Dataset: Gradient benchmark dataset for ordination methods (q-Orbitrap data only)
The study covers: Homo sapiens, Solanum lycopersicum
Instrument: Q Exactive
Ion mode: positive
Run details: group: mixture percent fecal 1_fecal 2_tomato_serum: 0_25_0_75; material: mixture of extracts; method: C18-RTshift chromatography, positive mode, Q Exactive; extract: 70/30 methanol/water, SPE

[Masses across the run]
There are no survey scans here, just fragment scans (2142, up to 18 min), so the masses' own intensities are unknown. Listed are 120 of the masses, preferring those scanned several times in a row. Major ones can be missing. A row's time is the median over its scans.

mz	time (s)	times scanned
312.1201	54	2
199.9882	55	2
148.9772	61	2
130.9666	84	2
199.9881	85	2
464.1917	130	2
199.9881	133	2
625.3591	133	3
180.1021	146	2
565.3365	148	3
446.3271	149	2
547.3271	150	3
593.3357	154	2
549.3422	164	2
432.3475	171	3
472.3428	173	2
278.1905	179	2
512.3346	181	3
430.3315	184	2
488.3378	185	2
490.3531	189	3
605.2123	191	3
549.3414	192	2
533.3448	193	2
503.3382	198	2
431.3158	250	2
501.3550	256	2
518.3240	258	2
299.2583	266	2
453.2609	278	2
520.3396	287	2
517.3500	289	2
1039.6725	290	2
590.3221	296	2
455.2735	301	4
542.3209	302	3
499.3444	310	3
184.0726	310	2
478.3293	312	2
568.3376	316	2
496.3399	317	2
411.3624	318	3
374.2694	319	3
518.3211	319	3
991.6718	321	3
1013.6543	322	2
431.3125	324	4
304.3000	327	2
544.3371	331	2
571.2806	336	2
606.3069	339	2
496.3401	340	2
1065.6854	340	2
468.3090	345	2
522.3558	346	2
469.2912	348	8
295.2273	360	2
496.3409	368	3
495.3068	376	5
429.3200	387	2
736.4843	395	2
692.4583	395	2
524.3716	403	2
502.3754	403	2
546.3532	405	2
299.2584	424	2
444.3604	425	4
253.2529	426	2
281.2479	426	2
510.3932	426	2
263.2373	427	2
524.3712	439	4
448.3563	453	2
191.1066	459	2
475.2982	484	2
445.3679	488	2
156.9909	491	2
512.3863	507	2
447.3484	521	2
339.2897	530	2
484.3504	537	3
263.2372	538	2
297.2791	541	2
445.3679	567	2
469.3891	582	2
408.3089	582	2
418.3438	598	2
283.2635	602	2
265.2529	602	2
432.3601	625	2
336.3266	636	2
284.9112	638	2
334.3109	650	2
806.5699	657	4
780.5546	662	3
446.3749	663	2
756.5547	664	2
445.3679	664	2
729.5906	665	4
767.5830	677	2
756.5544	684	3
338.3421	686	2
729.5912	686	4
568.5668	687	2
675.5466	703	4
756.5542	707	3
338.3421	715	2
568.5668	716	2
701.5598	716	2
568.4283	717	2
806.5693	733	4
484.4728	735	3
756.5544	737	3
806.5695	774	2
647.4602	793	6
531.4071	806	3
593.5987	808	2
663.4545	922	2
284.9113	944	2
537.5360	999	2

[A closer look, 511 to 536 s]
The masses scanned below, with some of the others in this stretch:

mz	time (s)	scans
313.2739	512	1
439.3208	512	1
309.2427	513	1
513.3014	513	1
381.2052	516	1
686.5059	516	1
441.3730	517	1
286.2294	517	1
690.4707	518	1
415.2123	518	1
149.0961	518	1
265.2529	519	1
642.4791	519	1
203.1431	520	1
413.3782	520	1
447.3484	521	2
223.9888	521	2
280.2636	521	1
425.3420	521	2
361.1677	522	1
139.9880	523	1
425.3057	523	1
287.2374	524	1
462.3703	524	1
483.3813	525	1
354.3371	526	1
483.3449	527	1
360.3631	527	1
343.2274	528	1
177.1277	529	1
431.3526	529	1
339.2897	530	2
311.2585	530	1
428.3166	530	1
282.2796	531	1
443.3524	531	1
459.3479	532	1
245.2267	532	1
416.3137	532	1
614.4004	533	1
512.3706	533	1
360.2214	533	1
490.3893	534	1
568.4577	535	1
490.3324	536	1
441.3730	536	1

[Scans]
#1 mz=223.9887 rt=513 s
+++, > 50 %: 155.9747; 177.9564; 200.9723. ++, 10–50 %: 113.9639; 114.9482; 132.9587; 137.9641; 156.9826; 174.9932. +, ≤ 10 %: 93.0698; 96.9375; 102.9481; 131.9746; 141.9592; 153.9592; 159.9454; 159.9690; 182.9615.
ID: Likely inorganic or metal-containing ion.

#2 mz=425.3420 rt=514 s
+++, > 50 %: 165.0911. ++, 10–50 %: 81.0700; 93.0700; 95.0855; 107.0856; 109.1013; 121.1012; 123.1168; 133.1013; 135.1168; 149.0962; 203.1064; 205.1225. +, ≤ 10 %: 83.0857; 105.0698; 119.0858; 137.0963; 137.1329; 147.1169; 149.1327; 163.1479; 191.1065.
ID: [M+H]+ of C29H44O2; a weak lead is alpha-Tocotrienol, CC(C)=CCCC(C)=CCCC(C)=CCCC1(C)CCc2c(C)c(O)c(C)c(C)c2O1 or something close to it.
Peak assignments:
  205.1225 = C13H17O2+
  203.1064 = C13H15O2+
  191.1065 = C12H15O2+
  165.0911 = C10H13O2+
  163.1479 = C12H19+
  149.1327 = C11H17+
  149.0962 = C10H13O+
  147.1169 = C11H15+
  137.1329 = C10H17+
  137.0963 = C9H13O+
  135.1168 = C10H15+
  133.1013 = C10H13+
  123.1168 = C9H15+
  121.1012 = C9H13+
  119.0858 = C9H11+
  109.1013 = C8H13+
  107.0856 = C8H11+
  105.0698 = C8H9+
  95.0855 = C7H11+
  93.0700 = C7H9+
  83.0857 = C6H11+
  81.0700 = C6H9+
Chance of each structure:
  30% alpha-Tocotrienol, CC(C)=CCCC(C)=CCCC(C)=CCCC1(C)CCc2c(C)c(O)c(C)c(C)c2O1 as [M+H]+
  7% C=C(CCC=C(C)CCC=C(C)CCC=C(C)C)CCc1c(C)c(O)c(C)c(C)c1O as [M+H]+
  5% CC(C)=CCCC(C)=CCCC(C)=CCCC(C)(O)CCc1c(C)c(O)c(C)c(C)c1O as [M+H-H2O]+
  4% C=CC(=C(C)CCC=C(C)CCCC(C)C)C1(C)CCc2c(C)c(O)c(C)c(C)c2O1 as [M+H]+
  4% CC(C)=CCCC(C)=CCCC(C)=CCCC(C)(O)CCc1c(C)c(C)c(O)c(O)c1C as [M+H-H2O]+
  50% not listed

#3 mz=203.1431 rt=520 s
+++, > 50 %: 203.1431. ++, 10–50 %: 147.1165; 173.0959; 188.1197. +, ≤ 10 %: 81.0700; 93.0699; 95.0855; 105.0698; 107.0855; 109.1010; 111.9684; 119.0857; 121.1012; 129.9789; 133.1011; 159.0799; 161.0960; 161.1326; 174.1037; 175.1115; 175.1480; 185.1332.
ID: The ion is C14H19O+.
Peak assignments:
  203.1431 = precursor
  188.1197 = C13H16O+•
  185.1332 = C14H17+ (loss of H2O)
  175.1480 = C13H19+ (loss of CO)
  175.1115 = C12H15O+ (loss of C2H4)
  174.1037 = C12H14O+•
  173.0959 = C12H13O+ (loss of C2H6)
  161.1326 = C12H17+ (loss of C2H2O)
  161.0960 = C11H13O+ (loss of C3H6)
  159.0799 = C11H11O+ (loss of C3H8)
  147.1165 = C11H15+ (loss of C3H4O)
  133.1011 = C10H13+ (loss of C4H6O)
  121.1012 = C9H13+ (loss of C5H6O)
  119.0857 = C9H11+ (loss of C5H8O)
  109.1010 = C8H13+ (loss of C6H6O)
  107.0855 = C8H11+ (loss of C6H8O)
  105.0698 = C8H9+ (loss of C6H10O)
  95.0855 = C7H11+ (loss of C7H8O)
  93.0699 = C7H9+ (loss of C7H10O)
  81.0700 = C6H9+ (loss of C8H10O)

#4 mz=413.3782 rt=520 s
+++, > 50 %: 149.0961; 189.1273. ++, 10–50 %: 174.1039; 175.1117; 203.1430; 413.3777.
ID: The ion is C29H49O+. Likely class: Prenol lipids.
Peak assignments:
  413.3777 = precursor
  203.1430 = C14H19O+
  189.1273 = C13H17O+
  175.1117 = C12H15O+
  174.1039 = C12H14O+•
  149.0961 = C10H13O+

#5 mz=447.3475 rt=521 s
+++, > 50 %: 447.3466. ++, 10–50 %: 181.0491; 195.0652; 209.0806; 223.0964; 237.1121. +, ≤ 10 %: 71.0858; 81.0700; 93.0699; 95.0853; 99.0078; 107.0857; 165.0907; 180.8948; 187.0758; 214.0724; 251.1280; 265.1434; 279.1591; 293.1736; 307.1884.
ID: The ion is C28H47O4+.
Peak assignments:
  447.3466 = precursor
  279.1591 = C16H23O4+ (loss of C12H24)
  265.1434 = C15H21O4+ (loss of C13H26)
  251.1280 = C14H19O4+ (loss of C14H28)
  237.1121 = C13H17O4+
  223.0964 = C12H15O4+
  209.0806 = C11H13O4+
  195.0652 = C10H11O4+
  187.0758 = C12H11O2+
  181.0491 = C9H9O4+
  165.0907 = C10H13O2+
  107.0857 = C8H11+
  99.0078 = C4H3O3+
  95.0853 = C7H11+
  93.0699 = C7H9+
  81.0700 = C6H9+
  71.0858 = C5H11+
Chance of each structure for C28H46O4 [M+H]+:
  7% CCCCCCCCCCCCCCCCCC1CC(=O)c2c(O)c(C)c(O)c(C)c2O1
  3% CCCCC=CCCCCCCCCCCCCCCCC1=C(O)C(=O)C(C)=C(O)C1=O
  3% CCCCC=CCCCCCCCCCCCCCCCCC1=C(O)C(=O)C=C(O)C1=O (in silico)
  87% not listed

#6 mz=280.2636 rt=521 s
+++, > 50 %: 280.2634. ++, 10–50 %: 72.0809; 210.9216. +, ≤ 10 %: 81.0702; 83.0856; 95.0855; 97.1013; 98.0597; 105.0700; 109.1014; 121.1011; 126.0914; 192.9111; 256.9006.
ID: The ion is C18H34NO+.
Peak assignments:
  280.2634 = precursor
  126.0914 = C7H12NO+ (loss of C11H22)
  121.1011 = C9H13+ (loss of C9H21NO)
  109.1014 = C8H13+ (loss of C10H21NO)
  105.0700 = C8H9+
  98.0597 = C5H8NO+ (loss of C13H26)
  97.1013 = C7H13+ (loss of C11H21NO)
  95.0855 = C7H11+ (loss of C11H23NO)
  83.0856 = C6H11+ (loss of C12H23NO)
  81.0702 = C6H9+ (loss of C12H25NO)
  72.0809 = C4H10N+

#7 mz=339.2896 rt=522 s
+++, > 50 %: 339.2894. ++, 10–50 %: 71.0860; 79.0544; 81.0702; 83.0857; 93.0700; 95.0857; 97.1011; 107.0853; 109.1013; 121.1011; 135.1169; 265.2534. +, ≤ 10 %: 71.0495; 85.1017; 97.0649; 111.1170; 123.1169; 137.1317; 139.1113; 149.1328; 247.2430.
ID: C21H39O3+; most likely C21H40O4 as [M+H-H2O]+. No structure assigned.
Peak assignments:
  339.2894 = precursor
  265.2534 = C18H33O+ (loss of C3H6O2)
  247.2430 = C18H31+ (loss of C3H8O3)
  149.1328 = C11H17+ (loss of C10H22O3)
  139.1113 = C9H15O+
  137.1317 = C10H17+
  135.1169 = C10H15+
  123.1169 = C9H15+
  121.1011 = C9H13+
  111.1170 = C8H15+
  109.1013 = C8H13+
  107.0853 = C8H11+
  97.1011 = C7H13+
  97.0649 = C6H9O+
  95.0857 = C7H11+
  93.0700 = C7H9+
  85.1017 = C6H13+
  83.0857 = C6H11+
  81.0702 = C6H9+
  79.0544 = C6H7+
  71.0860 = C5H11+
  71.0495 = C4H7O+

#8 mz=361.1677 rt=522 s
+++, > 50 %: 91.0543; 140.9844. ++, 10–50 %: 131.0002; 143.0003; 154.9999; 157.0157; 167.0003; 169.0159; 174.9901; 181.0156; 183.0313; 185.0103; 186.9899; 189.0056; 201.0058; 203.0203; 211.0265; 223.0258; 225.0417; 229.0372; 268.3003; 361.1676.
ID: Reads as nickel adduct ion (NiC17H34NOCl+).

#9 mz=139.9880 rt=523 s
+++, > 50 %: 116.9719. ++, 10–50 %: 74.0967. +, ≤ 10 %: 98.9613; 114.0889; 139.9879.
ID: Likely inorganic or metal-containing ion.

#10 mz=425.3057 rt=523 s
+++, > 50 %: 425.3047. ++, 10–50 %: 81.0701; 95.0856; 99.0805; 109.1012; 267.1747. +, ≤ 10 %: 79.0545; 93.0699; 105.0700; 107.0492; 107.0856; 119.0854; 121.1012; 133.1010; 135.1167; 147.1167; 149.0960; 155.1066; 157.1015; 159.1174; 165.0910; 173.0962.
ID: The ion is C28H41O3+.
Peak assignments:
  425.3047 = precursor
  267.1747 = C19H23O+ (loss of C9H18O2)
  173.0962 = C12H13O+
  165.0910 = C10H13O2+
  159.1174 = C12H15+
  157.1015 = C12H13+
  155.1066 = C9H15O2+
  149.0960 = C10H13O+
  147.1167 = C11H15+
  135.1167 = C10H15+
  133.1010 = C10H13+
  121.1012 = C9H13+
  119.0854 = C9H11+
  109.1012 = C8H13+
  107.0856 = C8H11+
  107.0492 = C7H7O+
  105.0700 = C8H9+
  99.0805 = C6H11O+
  95.0856 = C7H11+
  93.0699 = C7H9+
  81.0701 = C6H9+
  79.0545 = C6H7+
Chance of each structure for C28H40O3 [M+H]+:
  9% CC1=C(C)C(=O)OC(C(C)C2CCC3C4CCC5CC=CC(=O)C5(C)C4CCC23C)C1
  8% CC1CC(C(C)C2CCC3C4CCC5=CC(=O)C=CC5(C)C4CCC23C)OC(=O)C1C
  5% CC(C=CC(C)C1CCC2C3CCC4=CC(=O)C=CC4(C)C3CCC12C)C(C)C(=O)O
  78% not listed

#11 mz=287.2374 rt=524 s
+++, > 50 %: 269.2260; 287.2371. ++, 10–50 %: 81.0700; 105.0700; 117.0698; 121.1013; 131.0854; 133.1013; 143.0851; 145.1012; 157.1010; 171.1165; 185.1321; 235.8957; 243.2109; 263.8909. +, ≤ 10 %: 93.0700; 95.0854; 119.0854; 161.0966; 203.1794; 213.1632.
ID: The ion is C20H31O+.
Peak assignments:
  287.2371 = precursor
  269.2260 = C20H29+ (loss of H2O)
  243.2109 = C18H27+ (loss of C2H4O)
  213.1632 = C16H21+ (loss of C4H10O)
  203.1794 = C15H23+ (loss of C5H8O)
  185.1321 = C14H17+ (loss of C6H14O)
  171.1165 = C13H15+ (loss of C7H16O)
  161.0966 = C11H13O+ (loss of C9H18)
  157.1010 = C12H13+ (loss of C8H18O)
  145.1012 = C11H13+ (loss of C9H18O)
  143.0851 = C11H11+ (loss of C9H20O)
  133.1013 = C10H13+ (loss of C10H18O)
  131.0854 = C10H11+ (loss of C10H20O)
  121.1013 = C9H13+ (loss of C11H18O)
  119.0854 = C9H11+ (loss of C11H20O)
  117.0698 = C9H9+ (loss of C11H22O)
  105.0700 = C8H9+ (loss of C12H22O)
  95.0854 = C7H11+ (loss of C13H20O)
  93.0700 = C7H9+ (loss of C13H22O)
  81.0700 = C6H9+

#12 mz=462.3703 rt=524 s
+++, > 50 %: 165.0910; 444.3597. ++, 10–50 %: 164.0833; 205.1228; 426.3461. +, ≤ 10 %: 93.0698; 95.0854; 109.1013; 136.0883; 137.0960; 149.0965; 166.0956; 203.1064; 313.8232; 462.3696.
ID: Mass differences fit H2O to 444.3597. Formula candidates: C25H53NO4P+, score 0.75; C27H48N3O3+, score 0.22. Top candidate: [M+H]+ of C25H52NO4P. If C25H53NO4P+: peaks explained: 444.3597 C25H51NO3P+, 137.0960 C9H13O+, 109.1013 C8H13+, 95.0854 C7H11+.

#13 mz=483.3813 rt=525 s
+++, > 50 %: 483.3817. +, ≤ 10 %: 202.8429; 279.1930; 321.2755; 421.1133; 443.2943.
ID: Ion formula probably C30H52NaO3+.

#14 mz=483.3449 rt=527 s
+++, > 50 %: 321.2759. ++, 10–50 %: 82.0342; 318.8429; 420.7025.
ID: Ion formula probably C29H48NaO4+.
Peak assignments:
  321.2759 = C19H38NaO2+ (loss of C10H10O2)
Chance of each structure for C29H48O4 [M+Na]+:
  31% Lexacalcitol, C=C1C(=CC=C2CCCC3(C)C2CCC3C(C)OCCCC(O)(CC)CC)CC(O)CC1O
  69% not listed

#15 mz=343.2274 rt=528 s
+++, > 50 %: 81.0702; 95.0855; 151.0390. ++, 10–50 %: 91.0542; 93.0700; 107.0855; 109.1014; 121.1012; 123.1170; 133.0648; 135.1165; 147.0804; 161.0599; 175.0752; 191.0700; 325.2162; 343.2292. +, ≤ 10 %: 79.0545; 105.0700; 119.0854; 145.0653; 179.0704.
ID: [M+H]+ of C22H30O3; a weak lead is C=CCC=CCC=CCCCCCCCc1cccc(O)c1C(=O)O or something close to it.
Peak assignments:
  343.2292 = precursor
  325.2162 = C22H29O2+ (loss of H2O)
  191.0700 = C11H11O3+ (loss of C11H20)
  179.0704 = C10H11O3+ (loss of C12H20)
  175.0752 = C11H11O2+ (loss of C11H20O)
  161.0599 = C10H9O2+ (loss of C12H22O)
  151.0390 = C8H7O3+ (loss of C14H24)
  147.0804 = C10H11O+ (loss of C12H20O2)
  145.0653 = C10H9O+ (loss of C12H22O2)
  135.1165 = C10H15+
  133.0648 = C9H9O+
  123.1170 = C9H15+
  121.1012 = C9H13+
  119.0854 = C9H11+
  109.1014 = C8H13+
  107.0855 = C8H11+
  105.0700 = C8H9+
  95.0855 = C7H11+
  93.0700 = C7H9+
  91.0542 = C7H7+
  81.0702 = C6H9+
  79.0545 = C6H7+

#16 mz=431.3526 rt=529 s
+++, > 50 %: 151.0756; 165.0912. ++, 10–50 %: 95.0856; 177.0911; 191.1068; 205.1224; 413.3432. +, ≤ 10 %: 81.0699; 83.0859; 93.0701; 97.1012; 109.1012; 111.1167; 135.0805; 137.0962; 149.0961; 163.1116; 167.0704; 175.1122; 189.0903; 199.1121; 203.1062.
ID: The ion is C28H47O3+. Likely class: Prenol lipids.
Peak assignments:
  205.1224 = C13H17O2+
  203.1062 = C13H15O2+
  199.1121 = C14H15O+
  191.1068 = C12H15O2+
  189.0903 = C12H13O2+
  177.0911 = C11H13O2+
  175.1122 = C12H15O+
  167.0704 = C9H11O3+
  165.0912 = C10H13O2+
  163.1116 = C11H15O+
  151.0756 = C9H11O2+
  149.0961 = C10H13O+
  137.0962 = C9H13O+
  135.0805 = C9H11O+
  111.1167 = C8H15+
  109.1012 = C8H13+
  97.1012 = C7H13+
  95.0856 = C7H11+
  93.0701 = C7H9+
  83.0859 = C6H11+
  81.0699 = C6H9+

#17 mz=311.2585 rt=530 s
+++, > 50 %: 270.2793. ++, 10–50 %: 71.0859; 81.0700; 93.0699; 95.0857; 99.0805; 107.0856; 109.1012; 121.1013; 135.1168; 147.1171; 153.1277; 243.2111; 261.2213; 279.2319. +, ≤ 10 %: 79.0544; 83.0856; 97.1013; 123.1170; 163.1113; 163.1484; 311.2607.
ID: The ion is C19H35O3+.
Peak assignments:
  311.2607 = precursor
  279.2319 = C18H31O2+ (loss of CH4O)
  261.2213 = C18H29O+
  243.2111 = C18H27+
  163.1484 = C12H19+ (loss of C7H16O3)
  163.1113 = C11H15O+
  153.1277 = C10H17O+ (loss of C9H18O2)
  147.1171 = C11H15+
  135.1168 = C10H15+ (loss of C9H20O3)
  123.1170 = C9H15+ (loss of C10H20O3)
  121.1013 = C9H13+ (loss of C10H22O3)
  109.1012 = C8H13+
  107.0856 = C8H11+
  99.0805 = C6H11O+
  97.1013 = C7H13+
  95.0857 = C7H11+
  93.0699 = C7H9+
  83.0856 = C6H11+
  81.0700 = C6H9+
  79.0544 = C6H7+
  71.0859 = C5H11+

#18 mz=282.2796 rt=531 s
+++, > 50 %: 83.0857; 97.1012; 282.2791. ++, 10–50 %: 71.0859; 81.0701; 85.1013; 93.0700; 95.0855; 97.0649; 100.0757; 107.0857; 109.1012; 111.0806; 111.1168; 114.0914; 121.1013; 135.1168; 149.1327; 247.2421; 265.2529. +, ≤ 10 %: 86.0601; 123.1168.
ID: Tentatively the lipid FA 18:1 amide (C18H35NO, [M+H]+).
Peak assignments:
  282.2791 = precursor
  265.2529 = C18H33O+ (loss of NH3)
  247.2421 = C18H31+ (loss of H2O + NH3)
  149.1327 = C11H17+
  135.1168 = C10H15+
  123.1168 = C9H15+ (loss of C9H21NO)
  121.1013 = C9H13+
  114.0914 = C6H12NO+ (loss of C12H24)
  111.1168 = C8H15+ (loss of C10H21NO)
  111.0806 = C7H11O+ (loss of C11H25N)
  109.1012 = C8H13+ (loss of C10H23NO)
  107.0857 = C8H11+
  100.0757 = C5H10NO+ (loss of C13H26)
  97.1012 = C7H13+ (loss of C11H23NO)
  97.0649 = C6H9O+ (loss of C12H27N)
  95.0855 = C7H11+ (loss of C11H25NO)
  93.0700 = C7H9+
  86.0601 = C4H8NO+ (loss of C14H28)
  85.1013 = C6H13+ (loss of C12H23NO)
  83.0857 = C6H11+ (loss of C12H25NO)
  81.0701 = C6H9+
  71.0859 = C5H11+

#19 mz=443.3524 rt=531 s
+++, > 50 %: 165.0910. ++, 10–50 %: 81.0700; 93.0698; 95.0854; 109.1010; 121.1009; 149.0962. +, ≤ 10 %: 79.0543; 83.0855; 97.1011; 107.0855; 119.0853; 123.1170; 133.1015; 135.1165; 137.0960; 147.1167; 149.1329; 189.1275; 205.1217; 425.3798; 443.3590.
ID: The ion is C29H47O3+.
Peak assignments:
  205.1217 = C13H17O2+
  189.1275 = C13H17O+
  165.0910 = C10H13O2+
  149.1329 = C11H17+
  149.0962 = C10H13O+
  147.1167 = C11H15+
  137.0960 = C9H13O+
  135.1165 = C10H15+
  133.1015 = C10H13+
  123.1170 = C9H15+
  121.1009 = C9H13+
  119.0853 = C9H11+
  109.1010 = C8H13+
  107.0855 = C8H11+
  97.1011 = C7H13+
  95.0854 = C7H11+
  93.0698 = C7H9+
  83.0855 = C6H11+
  81.0700 = C6H9+
  79.0543 = C6H7+

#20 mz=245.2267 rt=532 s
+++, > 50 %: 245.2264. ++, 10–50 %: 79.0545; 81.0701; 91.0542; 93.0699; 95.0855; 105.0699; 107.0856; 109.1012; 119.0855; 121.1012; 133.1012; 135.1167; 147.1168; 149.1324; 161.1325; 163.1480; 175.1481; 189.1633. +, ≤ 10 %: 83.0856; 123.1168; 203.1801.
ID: The ion is C18H29+.
Peak assignments:
  245.2264 = precursor
  203.1801 = C15H23+ (loss of C3H6)
  189.1633 = C14H21+ (loss of C4H8)
  175.1481 = C13H19+ (loss of C5H10)
  163.1480 = C12H19+ (loss of C6H10)
  161.1325 = C12H17+ (loss of C6H12)
  149.1324 = C11H17+ (loss of C7H12)
  147.1168 = C11H15+ (loss of C7H14)
  135.1167 = C10H15+ (loss of C8H14)
  133.1012 = C10H13+ (loss of C8H16)
  123.1168 = C9H15+ (loss of C9H14)
  121.1012 = C9H13+ (loss of C9H16)
  119.0855 = C9H11+ (loss of C9H18)
  109.1012 = C8H13+ (loss of C10H16)
  107.0856 = C8H11+ (loss of C10H18)
  105.0699 = C8H9+ (loss of C10H20)
  95.0855 = C7H11+ (loss of C11H18)
  93.0699 = C7H9+ (loss of C11H20)
  91.0542 = C7H7+ (loss of C11H22)
  83.0856 = C6H11+ (loss of C12H18)
  81.0701 = C6H9+ (loss of C12H20)
  79.0545 = C6H7+ (loss of C12H22)

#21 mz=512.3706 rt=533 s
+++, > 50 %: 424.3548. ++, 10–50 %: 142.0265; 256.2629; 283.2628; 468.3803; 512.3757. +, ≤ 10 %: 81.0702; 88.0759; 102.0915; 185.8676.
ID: Ion formula probably C30H51NNaO4+. Another ion of the same compound would help confirm this.
Peak assignments:
  512.3757 = precursor
  468.3803 = C29H51NNaO2+ (loss of CO2)
  424.3548 = C27H47NNaO+ (loss of C3H4O3)
  283.2628 = C18H35O2+
  256.2629 = C16H34NO+
  142.0265 = C7H5NNaO+
  102.0915 = C5H12NO+
  88.0759 = C4H10NO+

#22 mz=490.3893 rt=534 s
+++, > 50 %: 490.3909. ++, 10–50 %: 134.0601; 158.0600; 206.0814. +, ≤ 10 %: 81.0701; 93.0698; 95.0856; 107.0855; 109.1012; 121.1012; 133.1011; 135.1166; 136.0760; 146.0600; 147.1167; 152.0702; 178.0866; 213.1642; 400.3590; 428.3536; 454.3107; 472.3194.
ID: The ion is C30H52NO4+. A better scan would help confirm this.
Peak assignments:
  490.3909 = precursor
  428.3536 = C28H46NO2+ (loss of C2H6O2)
  400.3590 = C27H46NO+ (loss of C3H6O3)
  213.1642 = C16H21+
  206.0814 = C11H12NO3+
  178.0866 = C10H12NO2+
  158.0600 = C10H8NO+
  152.0702 = C8H10NO2+
  147.1167 = C11H15+
  146.0600 = C9H8NO+
  136.0760 = C8H10NO+
  135.1166 = C10H15+
  134.0601 = C8H8NO+
  133.1011 = C10H13+
  121.1012 = C9H13+
  109.1012 = C8H13+
  107.0855 = C8H11+
  95.0856 = C7H11+
  93.0698 = C7H9+
  81.0701 = C6H9+

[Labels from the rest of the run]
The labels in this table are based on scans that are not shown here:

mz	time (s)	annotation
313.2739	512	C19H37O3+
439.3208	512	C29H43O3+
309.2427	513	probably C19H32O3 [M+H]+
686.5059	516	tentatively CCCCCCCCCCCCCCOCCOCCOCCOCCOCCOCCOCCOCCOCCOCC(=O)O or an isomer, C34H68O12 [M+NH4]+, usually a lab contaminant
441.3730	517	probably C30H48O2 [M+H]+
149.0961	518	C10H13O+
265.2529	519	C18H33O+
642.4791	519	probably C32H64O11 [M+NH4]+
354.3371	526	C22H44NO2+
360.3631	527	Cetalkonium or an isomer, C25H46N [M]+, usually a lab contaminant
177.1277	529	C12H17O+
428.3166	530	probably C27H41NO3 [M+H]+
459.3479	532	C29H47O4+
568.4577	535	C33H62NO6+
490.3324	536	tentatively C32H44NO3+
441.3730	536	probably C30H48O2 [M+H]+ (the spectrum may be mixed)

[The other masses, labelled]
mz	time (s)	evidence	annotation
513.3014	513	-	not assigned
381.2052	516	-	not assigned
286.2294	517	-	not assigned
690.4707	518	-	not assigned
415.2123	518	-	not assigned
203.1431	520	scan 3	C14H19O+
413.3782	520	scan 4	C29H49O+
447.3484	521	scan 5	C28H47O4+
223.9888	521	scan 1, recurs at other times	probably an inorganic or metal-containing ion (perhaps background, or a peak's tail)
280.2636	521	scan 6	C18H34NO+
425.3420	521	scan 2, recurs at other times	tentatively alpha-Tocotrienol or an isomer, C29H44O2 [M+H]+ (perhaps background, or a peak's tail)
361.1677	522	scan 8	probably a nickel adduct ion
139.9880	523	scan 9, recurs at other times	probably an inorganic or metal-containing ion (perhaps background, or a peak's tail)
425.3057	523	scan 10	C28H41O3+
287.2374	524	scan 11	C20H31O+
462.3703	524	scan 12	not assigned
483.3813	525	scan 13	tentatively C30H52NaO3+
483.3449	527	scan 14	tentatively C29H48NaO4+
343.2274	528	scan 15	tentatively C=CCC=CCC=CCCCCCCCc1cccc(O)c1C(=O)O or an isomer, C22H30O3 [M+H]+
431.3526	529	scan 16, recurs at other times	C28H47O3+ (perhaps background, or a peak's tail)
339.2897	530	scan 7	probably C21H40O4 [M+H-H2O]+
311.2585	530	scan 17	C19H35O3+
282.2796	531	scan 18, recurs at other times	tentatively FA 18:1 amide, C18H35NO [M+H]+, usually a lab contaminant (perhaps background, or a peak's tail)
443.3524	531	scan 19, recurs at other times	C29H47O3+ (perhaps background, or a peak's tail)
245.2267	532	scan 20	C18H29+
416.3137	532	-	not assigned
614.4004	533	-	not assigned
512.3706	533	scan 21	tentatively C30H51NNaO4+
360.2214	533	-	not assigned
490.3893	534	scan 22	probably C30H52NO4+